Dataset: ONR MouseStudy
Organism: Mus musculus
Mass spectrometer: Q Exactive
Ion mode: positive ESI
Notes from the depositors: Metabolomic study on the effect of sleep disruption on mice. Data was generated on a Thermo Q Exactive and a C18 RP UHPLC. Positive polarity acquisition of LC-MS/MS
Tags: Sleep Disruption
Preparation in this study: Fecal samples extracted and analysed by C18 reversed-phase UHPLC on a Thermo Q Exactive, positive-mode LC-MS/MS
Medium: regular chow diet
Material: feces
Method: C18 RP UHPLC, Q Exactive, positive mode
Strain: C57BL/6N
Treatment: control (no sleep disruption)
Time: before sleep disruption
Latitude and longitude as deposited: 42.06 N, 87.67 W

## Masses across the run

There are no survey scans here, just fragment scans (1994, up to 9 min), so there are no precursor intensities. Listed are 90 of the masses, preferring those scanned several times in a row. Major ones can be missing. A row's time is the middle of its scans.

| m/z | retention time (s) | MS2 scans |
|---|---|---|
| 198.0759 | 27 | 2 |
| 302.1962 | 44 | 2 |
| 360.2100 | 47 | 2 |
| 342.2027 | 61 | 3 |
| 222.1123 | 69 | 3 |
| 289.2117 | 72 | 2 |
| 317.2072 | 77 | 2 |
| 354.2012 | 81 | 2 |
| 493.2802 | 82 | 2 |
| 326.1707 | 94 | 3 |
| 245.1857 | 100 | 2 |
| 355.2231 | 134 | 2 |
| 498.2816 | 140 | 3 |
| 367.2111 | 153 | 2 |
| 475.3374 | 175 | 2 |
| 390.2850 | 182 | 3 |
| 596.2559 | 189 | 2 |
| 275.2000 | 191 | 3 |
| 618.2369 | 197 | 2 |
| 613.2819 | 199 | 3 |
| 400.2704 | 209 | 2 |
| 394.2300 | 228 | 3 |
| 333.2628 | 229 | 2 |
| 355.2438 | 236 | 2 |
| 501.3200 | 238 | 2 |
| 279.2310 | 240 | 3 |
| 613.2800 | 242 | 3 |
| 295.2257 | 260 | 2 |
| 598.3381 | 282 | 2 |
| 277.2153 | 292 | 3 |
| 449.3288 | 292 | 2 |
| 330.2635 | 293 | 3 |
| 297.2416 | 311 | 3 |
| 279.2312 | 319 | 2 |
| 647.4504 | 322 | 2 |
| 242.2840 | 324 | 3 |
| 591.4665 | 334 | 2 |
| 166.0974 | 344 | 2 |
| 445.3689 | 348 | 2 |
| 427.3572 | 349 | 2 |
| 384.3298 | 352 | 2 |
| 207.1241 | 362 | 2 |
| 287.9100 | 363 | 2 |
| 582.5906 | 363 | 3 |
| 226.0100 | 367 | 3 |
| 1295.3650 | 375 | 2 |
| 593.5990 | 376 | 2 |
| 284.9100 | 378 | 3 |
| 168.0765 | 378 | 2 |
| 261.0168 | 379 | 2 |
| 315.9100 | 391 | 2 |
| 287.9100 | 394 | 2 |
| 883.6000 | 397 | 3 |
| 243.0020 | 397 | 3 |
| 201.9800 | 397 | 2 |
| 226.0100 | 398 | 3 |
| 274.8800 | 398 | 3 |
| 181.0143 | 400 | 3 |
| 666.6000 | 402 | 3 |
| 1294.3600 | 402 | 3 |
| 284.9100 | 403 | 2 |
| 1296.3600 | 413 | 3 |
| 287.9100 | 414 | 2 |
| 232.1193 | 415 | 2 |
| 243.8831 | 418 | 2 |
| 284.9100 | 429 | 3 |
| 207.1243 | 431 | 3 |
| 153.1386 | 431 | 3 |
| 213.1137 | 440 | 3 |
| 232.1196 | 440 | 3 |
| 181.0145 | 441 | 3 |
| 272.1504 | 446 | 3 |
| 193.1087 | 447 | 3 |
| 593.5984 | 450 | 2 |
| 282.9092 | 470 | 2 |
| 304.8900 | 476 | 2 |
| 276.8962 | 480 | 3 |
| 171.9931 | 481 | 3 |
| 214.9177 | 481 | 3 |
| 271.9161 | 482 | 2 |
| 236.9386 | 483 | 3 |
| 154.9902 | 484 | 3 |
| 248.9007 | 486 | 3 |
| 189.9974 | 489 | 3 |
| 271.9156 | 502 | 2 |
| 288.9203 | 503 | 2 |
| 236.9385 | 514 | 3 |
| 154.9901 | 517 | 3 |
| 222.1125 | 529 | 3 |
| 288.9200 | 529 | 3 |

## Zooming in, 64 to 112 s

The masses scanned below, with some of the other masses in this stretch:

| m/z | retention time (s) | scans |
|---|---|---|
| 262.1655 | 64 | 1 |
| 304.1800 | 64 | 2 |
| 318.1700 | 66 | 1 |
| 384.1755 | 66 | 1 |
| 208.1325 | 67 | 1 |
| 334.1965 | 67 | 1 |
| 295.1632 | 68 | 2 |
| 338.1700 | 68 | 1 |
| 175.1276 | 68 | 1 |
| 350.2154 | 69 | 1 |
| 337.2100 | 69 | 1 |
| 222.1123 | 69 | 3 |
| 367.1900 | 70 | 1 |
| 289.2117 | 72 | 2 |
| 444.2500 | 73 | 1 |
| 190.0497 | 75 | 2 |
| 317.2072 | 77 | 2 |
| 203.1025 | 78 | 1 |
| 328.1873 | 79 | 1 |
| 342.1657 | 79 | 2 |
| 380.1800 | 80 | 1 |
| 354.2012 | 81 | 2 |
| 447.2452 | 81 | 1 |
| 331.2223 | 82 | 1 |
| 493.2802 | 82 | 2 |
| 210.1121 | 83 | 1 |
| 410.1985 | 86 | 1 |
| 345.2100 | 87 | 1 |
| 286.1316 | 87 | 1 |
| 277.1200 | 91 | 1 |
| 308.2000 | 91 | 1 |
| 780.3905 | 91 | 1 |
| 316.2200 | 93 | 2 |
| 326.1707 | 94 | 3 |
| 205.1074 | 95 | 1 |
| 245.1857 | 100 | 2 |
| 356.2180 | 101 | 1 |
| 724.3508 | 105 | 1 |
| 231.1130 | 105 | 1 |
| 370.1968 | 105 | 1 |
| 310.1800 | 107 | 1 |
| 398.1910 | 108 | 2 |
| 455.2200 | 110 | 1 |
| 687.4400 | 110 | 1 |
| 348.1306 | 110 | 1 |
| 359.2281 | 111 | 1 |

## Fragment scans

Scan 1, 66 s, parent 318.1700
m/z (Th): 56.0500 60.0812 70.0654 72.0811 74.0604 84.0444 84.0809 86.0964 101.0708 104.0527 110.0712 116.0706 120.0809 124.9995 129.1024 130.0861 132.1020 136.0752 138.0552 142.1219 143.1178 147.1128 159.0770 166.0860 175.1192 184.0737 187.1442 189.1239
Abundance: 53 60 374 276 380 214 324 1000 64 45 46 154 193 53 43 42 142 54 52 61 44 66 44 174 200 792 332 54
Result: Tentative formulas, best first: C18H24NO4+, score 0.73. Assuming C18H24NO4+: peaks explained: 166.0860 C9H12NO2+, 142.1219 C8H16NO+, 138.0552 C7H8NO2+, 136.0752 C8H10NO+, 132.1020 C6H14NO2+, 130.0861 C6H12NO2+, 120.0809 C8H10N+, 116.0706 C5H10NO2+, 86.0964 C5H12N+, 84.0809 C5H10N+, 84.0444 C4H6NO+, 74.0604 C3H8NO+, 72.0811 C4H10N+, 70.0654 C4H8N+, 60.0812 C3H10N+, 56.0500 C3H6N+. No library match.

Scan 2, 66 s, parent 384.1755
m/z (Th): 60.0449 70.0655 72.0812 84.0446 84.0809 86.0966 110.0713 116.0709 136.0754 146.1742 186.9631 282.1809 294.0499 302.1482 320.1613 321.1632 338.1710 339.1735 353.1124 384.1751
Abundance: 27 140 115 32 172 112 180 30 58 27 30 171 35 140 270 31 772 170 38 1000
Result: Ion formula probably C15H27N3NaO7+. This ion alone may not settle the call.
Annotated peaks:
384.1751 = C15H27N3NaO7+ (precursor)
338.1710 = C14H25N3NaO5+ (CH2O2 lost)
136.0754 = C8H10NO+
110.0713 = C5H8N3+
86.0966 = C5H12N+
84.0809 = C5H10N+
84.0446 = C4H6NO+
72.0812 = C4H10N+
70.0655 = C4H8N+

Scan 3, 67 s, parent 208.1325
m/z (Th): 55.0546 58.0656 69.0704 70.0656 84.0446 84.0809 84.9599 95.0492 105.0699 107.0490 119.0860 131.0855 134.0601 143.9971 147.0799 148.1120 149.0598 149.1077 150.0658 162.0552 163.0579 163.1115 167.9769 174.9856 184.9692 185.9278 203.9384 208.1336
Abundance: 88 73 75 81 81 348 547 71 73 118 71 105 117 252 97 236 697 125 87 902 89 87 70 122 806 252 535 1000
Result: Ion formula probably C12H18NO2+. The call may need more than this one scan. Much of the strong signal is not assigned to this ion.

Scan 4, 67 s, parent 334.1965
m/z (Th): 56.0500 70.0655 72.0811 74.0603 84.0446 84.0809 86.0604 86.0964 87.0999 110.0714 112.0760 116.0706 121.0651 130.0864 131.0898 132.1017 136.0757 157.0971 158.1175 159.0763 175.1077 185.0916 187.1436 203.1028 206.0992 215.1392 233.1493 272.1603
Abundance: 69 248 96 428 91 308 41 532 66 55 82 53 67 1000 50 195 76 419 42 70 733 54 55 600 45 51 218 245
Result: [M+H]+ of C14H27N3O6; a weak lead is Thr-Thr-Leu, CC(C)CC(NC(=O)C(NC(=O)C(N)C(C)O)C(C)O)C(=O)O or something close to it.
Annotated peaks:
272.1603 = C12H22N3O4+ (C2H6O2 lost)
233.1493 = C10H21N2O4+ (C4H7NO2 lost)
215.1392 = C10H19N2O3+ (C4H9NO3 lost)
203.1028 = C8H15N2O4+ (C6H13NO2 lost)
187.1436 = C9H19N2O2+ (C5H9NO4 lost)
185.0916 = C8H13N2O3+ (C6H15NO3 lost)
175.1077 = C7H15N2O3+ (C7H13NO3 lost)
159.0763 = C6H11N2O3+ (C8H17NO3 lost)
158.1175 = C8H16NO2+ (C6H12N2O4 lost)
157.0971 = C7H13N2O2+ (C7H15NO4 lost)
136.0757 = C8H10NO+
132.1017 = C6H14NO2+
130.0864 = C6H12NO2+
121.0651 = C8H9O+
116.0706 = C5H10NO2+
112.0760 = C6H10NO+
110.0714 = C5H8N3+
86.0964 = C5H12N+
86.0604 = C4H8NO+
84.0809 = C5H10N+
84.0446 = C4H6NO+
74.0603 = C3H8NO+
72.0811 = C4H10N+
70.0655 = C4H8N+
56.0500 = C3H6N+
Structure candidates for C14H27N3O6 [M+H]+, most likely first:
0.15 Thr-Thr-Leu, CC(C)CC(NC(=O)C(NC(=O)C(N)C(C)O)C(C)O)C(=O)O
0.11 Thr-Thr-Ile, CCC(C)C(NC(=O)C(NC(=O)C(N)C(C)O)C(C)O)C(=O)O
0.74 not listed

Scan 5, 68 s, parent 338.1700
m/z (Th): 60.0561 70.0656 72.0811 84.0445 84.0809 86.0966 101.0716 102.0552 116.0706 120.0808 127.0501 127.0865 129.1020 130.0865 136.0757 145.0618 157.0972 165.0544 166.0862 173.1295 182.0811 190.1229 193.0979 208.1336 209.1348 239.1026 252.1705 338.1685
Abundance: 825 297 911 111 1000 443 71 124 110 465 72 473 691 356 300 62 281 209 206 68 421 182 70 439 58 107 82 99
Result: [M+H]+ of C16H23N3O5; a weak lead is Val-Gly-Tyr, CC(C)C(N)C(=O)NCC(=O)NC(Cc1ccc(O)cc1)C(=O)O or something close to it.
Annotated peaks:
338.1685 = C16H24N3O5+ (precursor)
252.1705 = C13H22N3O2+ (C3H2O3 lost)
239.1026 = C11H15N2O4+ (C5H9NO lost)
208.1336 = C12H18NO2+ (C4H6N2O3 lost)
193.0979 = C10H13N2O2+ (C6H11NO3 lost)
190.1229 = C12H16NO+ (C4H8N2O4 lost)
182.0811 = C9H12NO3+ (C7H12N2O2 lost)
173.1295 = C8H17N2O2+ (C8H7NO3 lost)
166.0862 = C9H12NO2+ (C7H12N2O3 lost)
165.0544 = C9H9O3+ (C7H15N3O2 lost)
157.0972 = C7H13N2O2+ (C9H11NO3 lost)
145.0618 = C5H9N2O3+ (C11H15NO2 lost)
136.0757 = C8H10NO+
130.0865 = C6H12NO2+
129.1020 = C6H13N2O+
127.0865 = C6H11N2O+
127.0501 = C5H7N2O2+
120.0808 = C8H10N+
116.0706 = C5H10NO2+
102.0552 = C4H8NO2+
101.0716 = C4H9N2O+
86.0966 = C5H12N+
84.0809 = C5H10N+
84.0445 = C4H6NO+
72.0811 = C4H10N+
70.0656 = C4H8N+
Structure candidates for C16H23N3O5 [M+H]+, most likely first:
0.33 Val-Gly-Tyr, CC(C)C(N)C(=O)NCC(=O)NC(Cc1ccc(O)cc1)C(=O)O
0.08 Gly-Val-Tyr, CC(C)C(NC(=O)CN)C(=O)NC(Cc1ccc(O)cc1)C(=O)O
0.59 not listed

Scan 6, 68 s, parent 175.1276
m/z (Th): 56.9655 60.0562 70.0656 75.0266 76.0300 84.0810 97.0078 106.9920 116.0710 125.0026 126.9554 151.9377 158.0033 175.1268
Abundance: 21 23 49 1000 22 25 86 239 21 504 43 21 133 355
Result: Ion C8H19N2S+, likely [M+H]+ of C8H18N2S; structure open.
Annotated peaks:
175.1268 = C8H19N2S+ (precursor)
75.0266 = C3H7S+ (C5H12N2 lost)
70.0656 = C4H8N+ (C4H11NS lost)
Structure candidates for C8H18N2S [M+H]+, most likely first:
0.39 N-(2-methylsulfanylethyl)piperidin-4-amine, CSCCNC1CCNCC1
0.61 not listed

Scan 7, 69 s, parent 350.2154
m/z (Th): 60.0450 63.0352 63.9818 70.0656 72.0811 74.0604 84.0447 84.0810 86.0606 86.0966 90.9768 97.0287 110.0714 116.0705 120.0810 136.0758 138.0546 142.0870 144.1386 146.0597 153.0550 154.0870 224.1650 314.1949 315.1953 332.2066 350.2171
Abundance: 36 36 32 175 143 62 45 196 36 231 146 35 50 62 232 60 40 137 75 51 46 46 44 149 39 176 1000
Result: Losses from the precursor: H2O to 332.2066, 2 H2O to 314.1949. Tentative formulas, best first: C16H32NO7+, score 0.89; C20H32NO2S+, score 0.09. Top candidate: [M+H]+ of C16H31NO7. Assuming C16H32NO7+: fragments: 332.2066 C16H30NO6+, 314.1949 C16H28NO5+, 224.1650 C13H22NO2+, 154.0870 C8H12NO2+, 153.0550 C8H9O3+, 146.0597 C9H8NO+, 144.1386 C8H18NO+, 142.0870 C7H12NO2+, 138.0546 C7H8NO2+, 136.0758 C8H10NO+, 120.0810 C8H10N+, 116.0705 C5H10NO2+, 97.0287 C5H5O2+, 86.0966 C5H12N+, 86.0606 C4H8NO+, 84.0810 C5H10N+, 84.0447 C4H6NO+, 74.0604 C3H8NO+, 72.0811 C4H10N+, 70.0656 C4H8N+, 60.0450 C2H6NO+. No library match.

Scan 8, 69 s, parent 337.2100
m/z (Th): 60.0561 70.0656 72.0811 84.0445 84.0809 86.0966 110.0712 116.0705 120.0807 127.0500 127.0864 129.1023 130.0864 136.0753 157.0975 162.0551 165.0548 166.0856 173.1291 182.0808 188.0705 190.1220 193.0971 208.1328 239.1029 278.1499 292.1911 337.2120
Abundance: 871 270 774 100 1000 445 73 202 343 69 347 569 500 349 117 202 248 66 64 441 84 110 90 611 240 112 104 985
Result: Ion formula probably C18H29N2O4+.
Annotated peaks:
337.2120 = C18H29N2O4+ (precursor)
292.1911 = C17H26NO3+ (CH3NO lost)
278.1499 = C16H22O4+•
239.1029 = C11H15N2O4+ (C7H14 lost)
208.1328 = C12H18NO2+ (C6H11NO2 lost)
193.0971 = C10H13N2O2+ (C8H16O2 lost)
190.1220 = C12H16NO+ (C6H13NO3 lost)
182.0808 = C9H12NO3+ (C9H17NO lost)
173.1291 = C8H17N2O2+ (C10H12O2 lost)
166.0856 = C9H12NO2+ (C9H17NO2 lost)
165.0548 = C9H9O3+ (C9H20N2O lost)
162.0551 = C9H8NO2+ (C9H21NO2 lost)
157.0975 = C7H13N2O2+ (C11H16O2 lost)
136.0753 = C8H10NO+
130.0864 = C6H12NO2+
129.1023 = C6H13N2O+
127.0864 = C6H11N2O+
127.0500 = C5H7N2O2+
120.0807 = C8H10N+
116.0705 = C5H10NO2+
86.0966 = C5H12N+
84.0809 = C5H10N+
84.0445 = C4H6NO+
72.0811 = C4H10N+
70.0656 = C4H8N+

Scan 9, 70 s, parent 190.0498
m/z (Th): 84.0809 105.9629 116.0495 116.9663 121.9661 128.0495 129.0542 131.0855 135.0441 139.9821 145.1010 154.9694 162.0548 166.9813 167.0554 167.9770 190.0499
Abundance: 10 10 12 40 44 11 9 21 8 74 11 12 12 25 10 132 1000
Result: Ion formula probably C10H8NO3+.

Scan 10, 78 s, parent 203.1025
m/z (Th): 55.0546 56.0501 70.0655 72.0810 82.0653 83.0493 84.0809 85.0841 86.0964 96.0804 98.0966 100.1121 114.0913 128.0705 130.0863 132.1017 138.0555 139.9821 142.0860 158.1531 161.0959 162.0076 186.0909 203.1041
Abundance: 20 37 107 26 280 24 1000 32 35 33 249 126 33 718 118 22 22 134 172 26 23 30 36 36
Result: The ion is C8H15N2O4+. Class: Carboxylic acids and derivatives.
Annotated peaks:
203.1041 = C8H15N2O4+ (precursor)
142.0860 = C7H12NO2+ (CH3NO2 lost)
130.0863 = C6H12NO2+ (C2H3NO2 lost)
128.0705 = C6H10NO2+ (C2H5NO2 lost)
100.1121 = C6H14N+ (C2HNO4 lost)
98.0966 = C6H12N+ (C2H3NO4 lost)
84.0809 = C5H10N+ (C3H5NO4 lost)
82.0653 = C5H8N+ (C3H7NO4 lost)
70.0655 = C4H8N+ (C4H7NO4 lost)

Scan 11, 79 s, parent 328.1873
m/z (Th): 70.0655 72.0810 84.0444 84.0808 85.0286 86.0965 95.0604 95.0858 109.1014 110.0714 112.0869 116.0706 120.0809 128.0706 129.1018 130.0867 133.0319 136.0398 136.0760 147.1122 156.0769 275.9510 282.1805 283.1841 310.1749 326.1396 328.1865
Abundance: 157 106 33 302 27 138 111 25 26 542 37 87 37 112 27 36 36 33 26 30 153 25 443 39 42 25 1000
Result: Ion C15H26N3O5+, likely [M+H]+ of C15H25N3O5; structure open. Class: Carboxylic acids and derivatives.
Annotated peaks:
328.1865 = C15H26N3O5+ (precursor)
310.1749 = C15H24N3O4+ (H2O lost)
282.1805 = C14H24N3O3+ (CH2O2 lost)
156.0769 = C6H10N3O2+ (C9H16O3 lost)
147.1122 = C6H15N2O2+ (C9H11NO3 lost)
136.0760 = C8H10NO+ (C7H16N2O4 lost)
136.0398 = C7H6NO2+ (C8H20N2O3 lost)
130.0867 = C6H12NO2+ (C9H14N2O3 lost)
129.1018 = C6H13N2O+ (C9H13NO4 lost)
128.0706 = C6H10NO2+
120.0809 = C8H10N+
116.0706 = C5H10NO2+
112.0869 = C5H10N3+
110.0714 = C5H8N3+
109.1014 = C8H13+
95.0858 = C7H11+
95.0604 = C5H7N2+
86.0965 = C5H12N+
85.0286 = C4H5O2+
84.0808 = C5H10N+
84.0444 = C4H6NO+
72.0810 = C4H10N+
70.0655 = C4H8N+
Structure candidates for C15H25N3O5 [M+H]+, most likely first:
0.11 O=C(CCCCCCC(O)CO)NC(Cc1cnc[nH]1)C(=O)O (in silico)
0.89 not listed

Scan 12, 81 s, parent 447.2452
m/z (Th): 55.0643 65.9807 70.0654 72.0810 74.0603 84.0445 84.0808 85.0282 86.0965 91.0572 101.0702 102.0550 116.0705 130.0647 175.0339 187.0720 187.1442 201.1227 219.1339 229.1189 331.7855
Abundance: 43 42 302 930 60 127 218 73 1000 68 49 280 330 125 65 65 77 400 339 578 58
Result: Ion C19H35N4O8+, likely [M+H]+ of C19H34N4O8; structure open. Class: Polypeptides.
Annotated peaks:
229.1189 = C10H17N2O4+
219.1339 = C9H19N2O4+
201.1227 = C9H17N2O3+
187.1442 = C9H19N2O2+
187.0720 = C7H11N2O4+
175.0339 = C5H7N2O5+
130.0647 = C9H8N+
116.0705 = C5H10NO2+
102.0550 = C4H8NO2+
101.0702 = C4H9N2O+
86.0965 = C5H12N+
85.0282 = C4H5O2+
84.0808 = C5H10N+
84.0445 = C4H6NO+
74.0603 = C3H8NO+
72.0810 = C4H10N+
70.0654 = C4H8N+
Structure candidates for C19H34N4O8 [M+H]+, most likely first:
0.16 CCC(C)C(NC(=O)C(CCC(=O)O)NC(=O)C(N)C(C)C)C(=O)NC(CO)C(=O)O (in silico)
0.84 not listed

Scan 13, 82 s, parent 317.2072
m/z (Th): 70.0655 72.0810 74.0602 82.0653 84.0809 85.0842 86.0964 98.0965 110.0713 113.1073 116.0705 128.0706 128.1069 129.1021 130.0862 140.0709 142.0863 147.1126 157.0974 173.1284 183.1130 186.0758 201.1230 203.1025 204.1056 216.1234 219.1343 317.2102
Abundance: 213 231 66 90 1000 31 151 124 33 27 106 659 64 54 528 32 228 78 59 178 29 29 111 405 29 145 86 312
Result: Ion C15H29N2O5+, likely [M+H]+ of C15H28N2O5; structure open.
Annotated peaks:
317.2102 = C15H29N2O5+ (precursor)
219.1343 = C9H19N2O4+ (C6H10O lost)
216.1234 = C10H18NO4+ (C5H11NO lost)
203.1025 = C8H15N2O4+ (C7H14O lost)
201.1230 = C9H17N2O3+ (C6H12O2 lost)
173.1284 = C8H17N2O2+ (C7H12O3 lost)
157.0974 = C7H13N2O2+ (C8H16O3 lost)
147.1126 = C6H15N2O2+ (C9H14O3 lost)
142.0863 = C7H12NO2+ (C8H17NO3 lost)
130.0862 = C6H12NO2+ (C9H17NO3 lost)
129.1021 = C6H13N2O+ (C9H16O4 lost)
128.1069 = C7H14NO+ (C8H15NO4 lost)
128.0706 = C6H10NO2+ (C9H19NO3 lost)
116.0705 = C5H10NO2+
98.0965 = C6H12N+
86.0964 = C5H12N+
84.0809 = C5H10N+
82.0653 = C5H8N+
74.0602 = C3H8NO+
72.0810 = C4H10N+
70.0655 = C4H8N+

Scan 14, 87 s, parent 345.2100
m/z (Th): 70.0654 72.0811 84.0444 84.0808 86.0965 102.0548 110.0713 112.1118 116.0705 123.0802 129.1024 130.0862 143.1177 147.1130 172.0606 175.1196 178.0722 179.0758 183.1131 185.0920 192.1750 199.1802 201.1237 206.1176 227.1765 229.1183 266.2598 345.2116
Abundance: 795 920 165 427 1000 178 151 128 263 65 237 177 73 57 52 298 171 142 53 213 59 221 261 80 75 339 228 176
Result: Ion C15H29N4O5+, likely [M+H]+ of C15H28N4O5; structure open.
Annotated peaks:
345.2116 = C15H29N4O5+ (precursor)
229.1183 = C10H17N2O4+ (C5H12N2O lost)
227.1765 = C12H23N2O2+ (C3H6N2O3 lost)
206.1176 = C12H16NO2+
201.1237 = C9H17N2O3+ (C6H12N2O2 lost)
199.1802 = C11H23N2O+ (C4H6N2O4 lost)
192.1750 = C13H22N+ (C2H7N3O5 lost)
185.0920 = C8H13N2O3+ (C7H16N2O2 lost)
183.1131 = C9H15N2O2+ (C6H14N2O3 lost)
178.0722 = C6H12NO5+ (C9H17N3 lost)
175.1196 = C6H15N4O2+ (C9H14O3 lost)
172.0606 = C7H10NO4+ (C8H19N3O lost)
147.1130 = C6H15N2O2+ (C9H14N2O3 lost)
143.1177 = C7H15N2O+
130.0862 = C6H12NO2+
129.1024 = C6H13N2O+
123.0802 = C8H11O+
116.0705 = C5H10NO2+
112.1118 = C7H14N+
110.0713 = C5H8N3+
102.0548 = C4H8NO2+
86.0965 = C5H12N+
84.0808 = C5H10N+
84.0444 = C4H6NO+
72.0811 = C4H10N+
70.0654 = C4H8N+

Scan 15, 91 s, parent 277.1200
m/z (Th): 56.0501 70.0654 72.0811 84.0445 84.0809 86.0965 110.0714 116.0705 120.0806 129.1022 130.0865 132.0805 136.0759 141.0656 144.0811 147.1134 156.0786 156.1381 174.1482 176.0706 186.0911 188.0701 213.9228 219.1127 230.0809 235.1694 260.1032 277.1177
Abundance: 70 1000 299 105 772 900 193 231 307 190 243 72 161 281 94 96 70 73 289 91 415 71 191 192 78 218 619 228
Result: Ion C14H17N2O4+, likely [M+H]+ of C14H16N2O4; structure open.
Annotated peaks:
277.1177 = C14H17N2O4+ (precursor)
230.0809 = C13H12NO3+ (CH5NO lost)
219.1127 = C12H15N2O2+ (C2H2O2 lost)
188.0701 = C11H10NO2+ (C3H7NO2 lost)
186.0911 = C12H12NO+ (C2H5NO3 lost)
176.0706 = C10H10NO2+ (C4H7NO2 lost)
144.0811 = C10H10N+ (C4H7NO4 lost)
141.0656 = C6H9N2O2+ (C8H8O2 lost)
136.0759 = C8H10NO+ (C6H7NO3 lost)
132.0805 = C9H10N+ (C5H7NO4 lost)
130.0865 = C6H12NO2+ (C8H5NO2 lost)
129.1022 = C6H13N2O+ (C8H4O3 lost)
120.0806 = C8H10N+ (C6H7NO4 lost)
116.0705 = C5H10NO2+ (C9H7NO2 lost)
86.0965 = C5H12N+ (C9H5NO4 lost)
84.0809 = C5H10N+ (C9H7NO4 lost)
84.0445 = C4H6NO+ (C10H11NO3 lost)
72.0811 = C4H10N+
70.0654 = C4H8N+
56.0501 = C3H6N+

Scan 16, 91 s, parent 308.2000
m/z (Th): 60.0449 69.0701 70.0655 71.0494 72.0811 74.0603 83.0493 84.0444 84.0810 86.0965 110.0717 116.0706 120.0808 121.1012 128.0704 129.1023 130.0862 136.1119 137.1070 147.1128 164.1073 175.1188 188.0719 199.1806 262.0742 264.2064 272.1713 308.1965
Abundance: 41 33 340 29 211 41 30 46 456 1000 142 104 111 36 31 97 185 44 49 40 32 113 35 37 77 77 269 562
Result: Tentative formulas, best first: C21H26NO+, score 0.63. Top candidate: [M+H]+ of C21H25NO. Assuming C21H26NO+: fragment formulas: 136.1119 C9H14N+, 120.0808 C8H10N+, 86.0965 C5H12N+, 84.0810 C5H10N+, 84.0444 C4H6NO+, 74.0603 C3H8NO+, 72.0811 C4H10N+, 70.0655 C4H8N+, 60.0449 C2H6NO+. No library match.

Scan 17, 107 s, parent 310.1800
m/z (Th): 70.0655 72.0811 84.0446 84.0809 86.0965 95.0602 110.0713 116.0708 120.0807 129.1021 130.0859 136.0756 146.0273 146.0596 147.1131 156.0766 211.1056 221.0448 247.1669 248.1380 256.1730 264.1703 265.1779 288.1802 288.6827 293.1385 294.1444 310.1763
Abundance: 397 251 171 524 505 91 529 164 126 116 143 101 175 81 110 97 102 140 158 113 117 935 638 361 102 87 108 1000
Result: Small ions: 120.0807 C8H10N+, 116.0708 C5H10NO2+, 95.0602 C5H7N2+, 86.0965 C5H12N+, 84.0809 C5H10N+, 84.0446 C4H6NO+, 72.0811 C4H10N+, 70.0655 C4H8N+. No confident formula. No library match.

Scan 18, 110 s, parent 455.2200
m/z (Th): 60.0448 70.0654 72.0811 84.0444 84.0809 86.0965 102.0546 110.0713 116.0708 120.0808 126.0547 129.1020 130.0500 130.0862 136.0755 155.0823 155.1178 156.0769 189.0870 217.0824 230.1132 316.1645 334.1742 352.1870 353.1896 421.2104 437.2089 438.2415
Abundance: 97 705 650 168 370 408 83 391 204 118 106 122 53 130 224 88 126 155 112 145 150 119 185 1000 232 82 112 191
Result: Losses from the precursor: H2O to 437.2089. Small ions: 130.0500 C5H8NO3+, 120.0808 C8H10N+, 116.0708 C5H10NO2+, 102.0546 C4H8NO2+, 86.0965 C5H12N+, 84.0809 C5H10N+, 84.0444 C4H6NO+, 72.0811 C4H10N+, 70.0654 C4H8N+, 60.0448 C2H6NO+. No confident formula. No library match.

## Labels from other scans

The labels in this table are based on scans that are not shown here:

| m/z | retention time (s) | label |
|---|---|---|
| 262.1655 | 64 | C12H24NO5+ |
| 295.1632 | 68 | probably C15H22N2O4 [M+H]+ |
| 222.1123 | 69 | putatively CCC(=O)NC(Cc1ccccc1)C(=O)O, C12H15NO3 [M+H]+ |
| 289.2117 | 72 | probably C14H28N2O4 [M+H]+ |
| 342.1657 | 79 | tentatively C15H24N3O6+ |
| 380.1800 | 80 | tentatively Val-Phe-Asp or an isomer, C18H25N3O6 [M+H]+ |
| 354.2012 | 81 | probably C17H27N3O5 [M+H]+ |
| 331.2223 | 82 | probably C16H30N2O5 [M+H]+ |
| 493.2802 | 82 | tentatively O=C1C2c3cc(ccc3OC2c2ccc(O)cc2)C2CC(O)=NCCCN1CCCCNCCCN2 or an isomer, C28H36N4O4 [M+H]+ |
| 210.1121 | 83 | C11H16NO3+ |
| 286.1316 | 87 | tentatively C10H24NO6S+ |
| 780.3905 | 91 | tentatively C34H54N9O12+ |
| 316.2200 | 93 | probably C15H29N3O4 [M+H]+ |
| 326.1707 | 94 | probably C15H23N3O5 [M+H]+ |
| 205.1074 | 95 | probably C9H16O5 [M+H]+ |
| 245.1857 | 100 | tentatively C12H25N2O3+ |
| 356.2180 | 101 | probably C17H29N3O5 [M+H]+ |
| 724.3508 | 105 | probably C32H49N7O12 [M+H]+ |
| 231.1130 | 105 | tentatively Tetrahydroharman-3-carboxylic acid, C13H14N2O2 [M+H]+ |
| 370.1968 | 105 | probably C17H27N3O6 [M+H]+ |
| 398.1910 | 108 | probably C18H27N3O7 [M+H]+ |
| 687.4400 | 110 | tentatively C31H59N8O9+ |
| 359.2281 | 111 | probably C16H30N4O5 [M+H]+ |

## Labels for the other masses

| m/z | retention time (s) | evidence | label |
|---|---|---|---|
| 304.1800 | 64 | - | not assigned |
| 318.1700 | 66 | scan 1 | not assigned |
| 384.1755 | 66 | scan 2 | tentatively C15H27N3NaO7+ |
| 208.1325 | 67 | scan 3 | tentatively C12H18NO2+ (the spectrum may be mixed) |
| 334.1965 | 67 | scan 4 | tentatively Thr-Thr-Leu or an isomer, C14H27N3O6 [M+H]+ |
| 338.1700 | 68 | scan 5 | tentatively Val-Gly-Tyr or an isomer, C16H23N3O5 [M+H]+ |
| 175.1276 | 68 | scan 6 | probably C8H18N2S [M+H]+ |
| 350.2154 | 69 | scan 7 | not assigned |
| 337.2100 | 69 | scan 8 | tentatively C18H29N2O4+ |
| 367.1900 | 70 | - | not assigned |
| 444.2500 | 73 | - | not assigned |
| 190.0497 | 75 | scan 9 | tentatively C10H8NO3+ |
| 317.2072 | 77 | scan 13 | probably C15H28N2O5 [M+H]+ |
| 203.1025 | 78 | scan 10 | C8H15N2O4+ |
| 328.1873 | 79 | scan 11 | probably C15H25N3O5 [M+H]+ |
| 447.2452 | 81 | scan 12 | probably C19H34N4O8 [M+H]+ |
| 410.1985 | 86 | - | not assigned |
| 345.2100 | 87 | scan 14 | probably C15H28N4O5 [M+H]+ |
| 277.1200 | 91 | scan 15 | probably C14H16N2O4 [M+H]+ |
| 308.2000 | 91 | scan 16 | not assigned |
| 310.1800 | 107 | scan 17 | not assigned |
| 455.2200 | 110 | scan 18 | not assigned |
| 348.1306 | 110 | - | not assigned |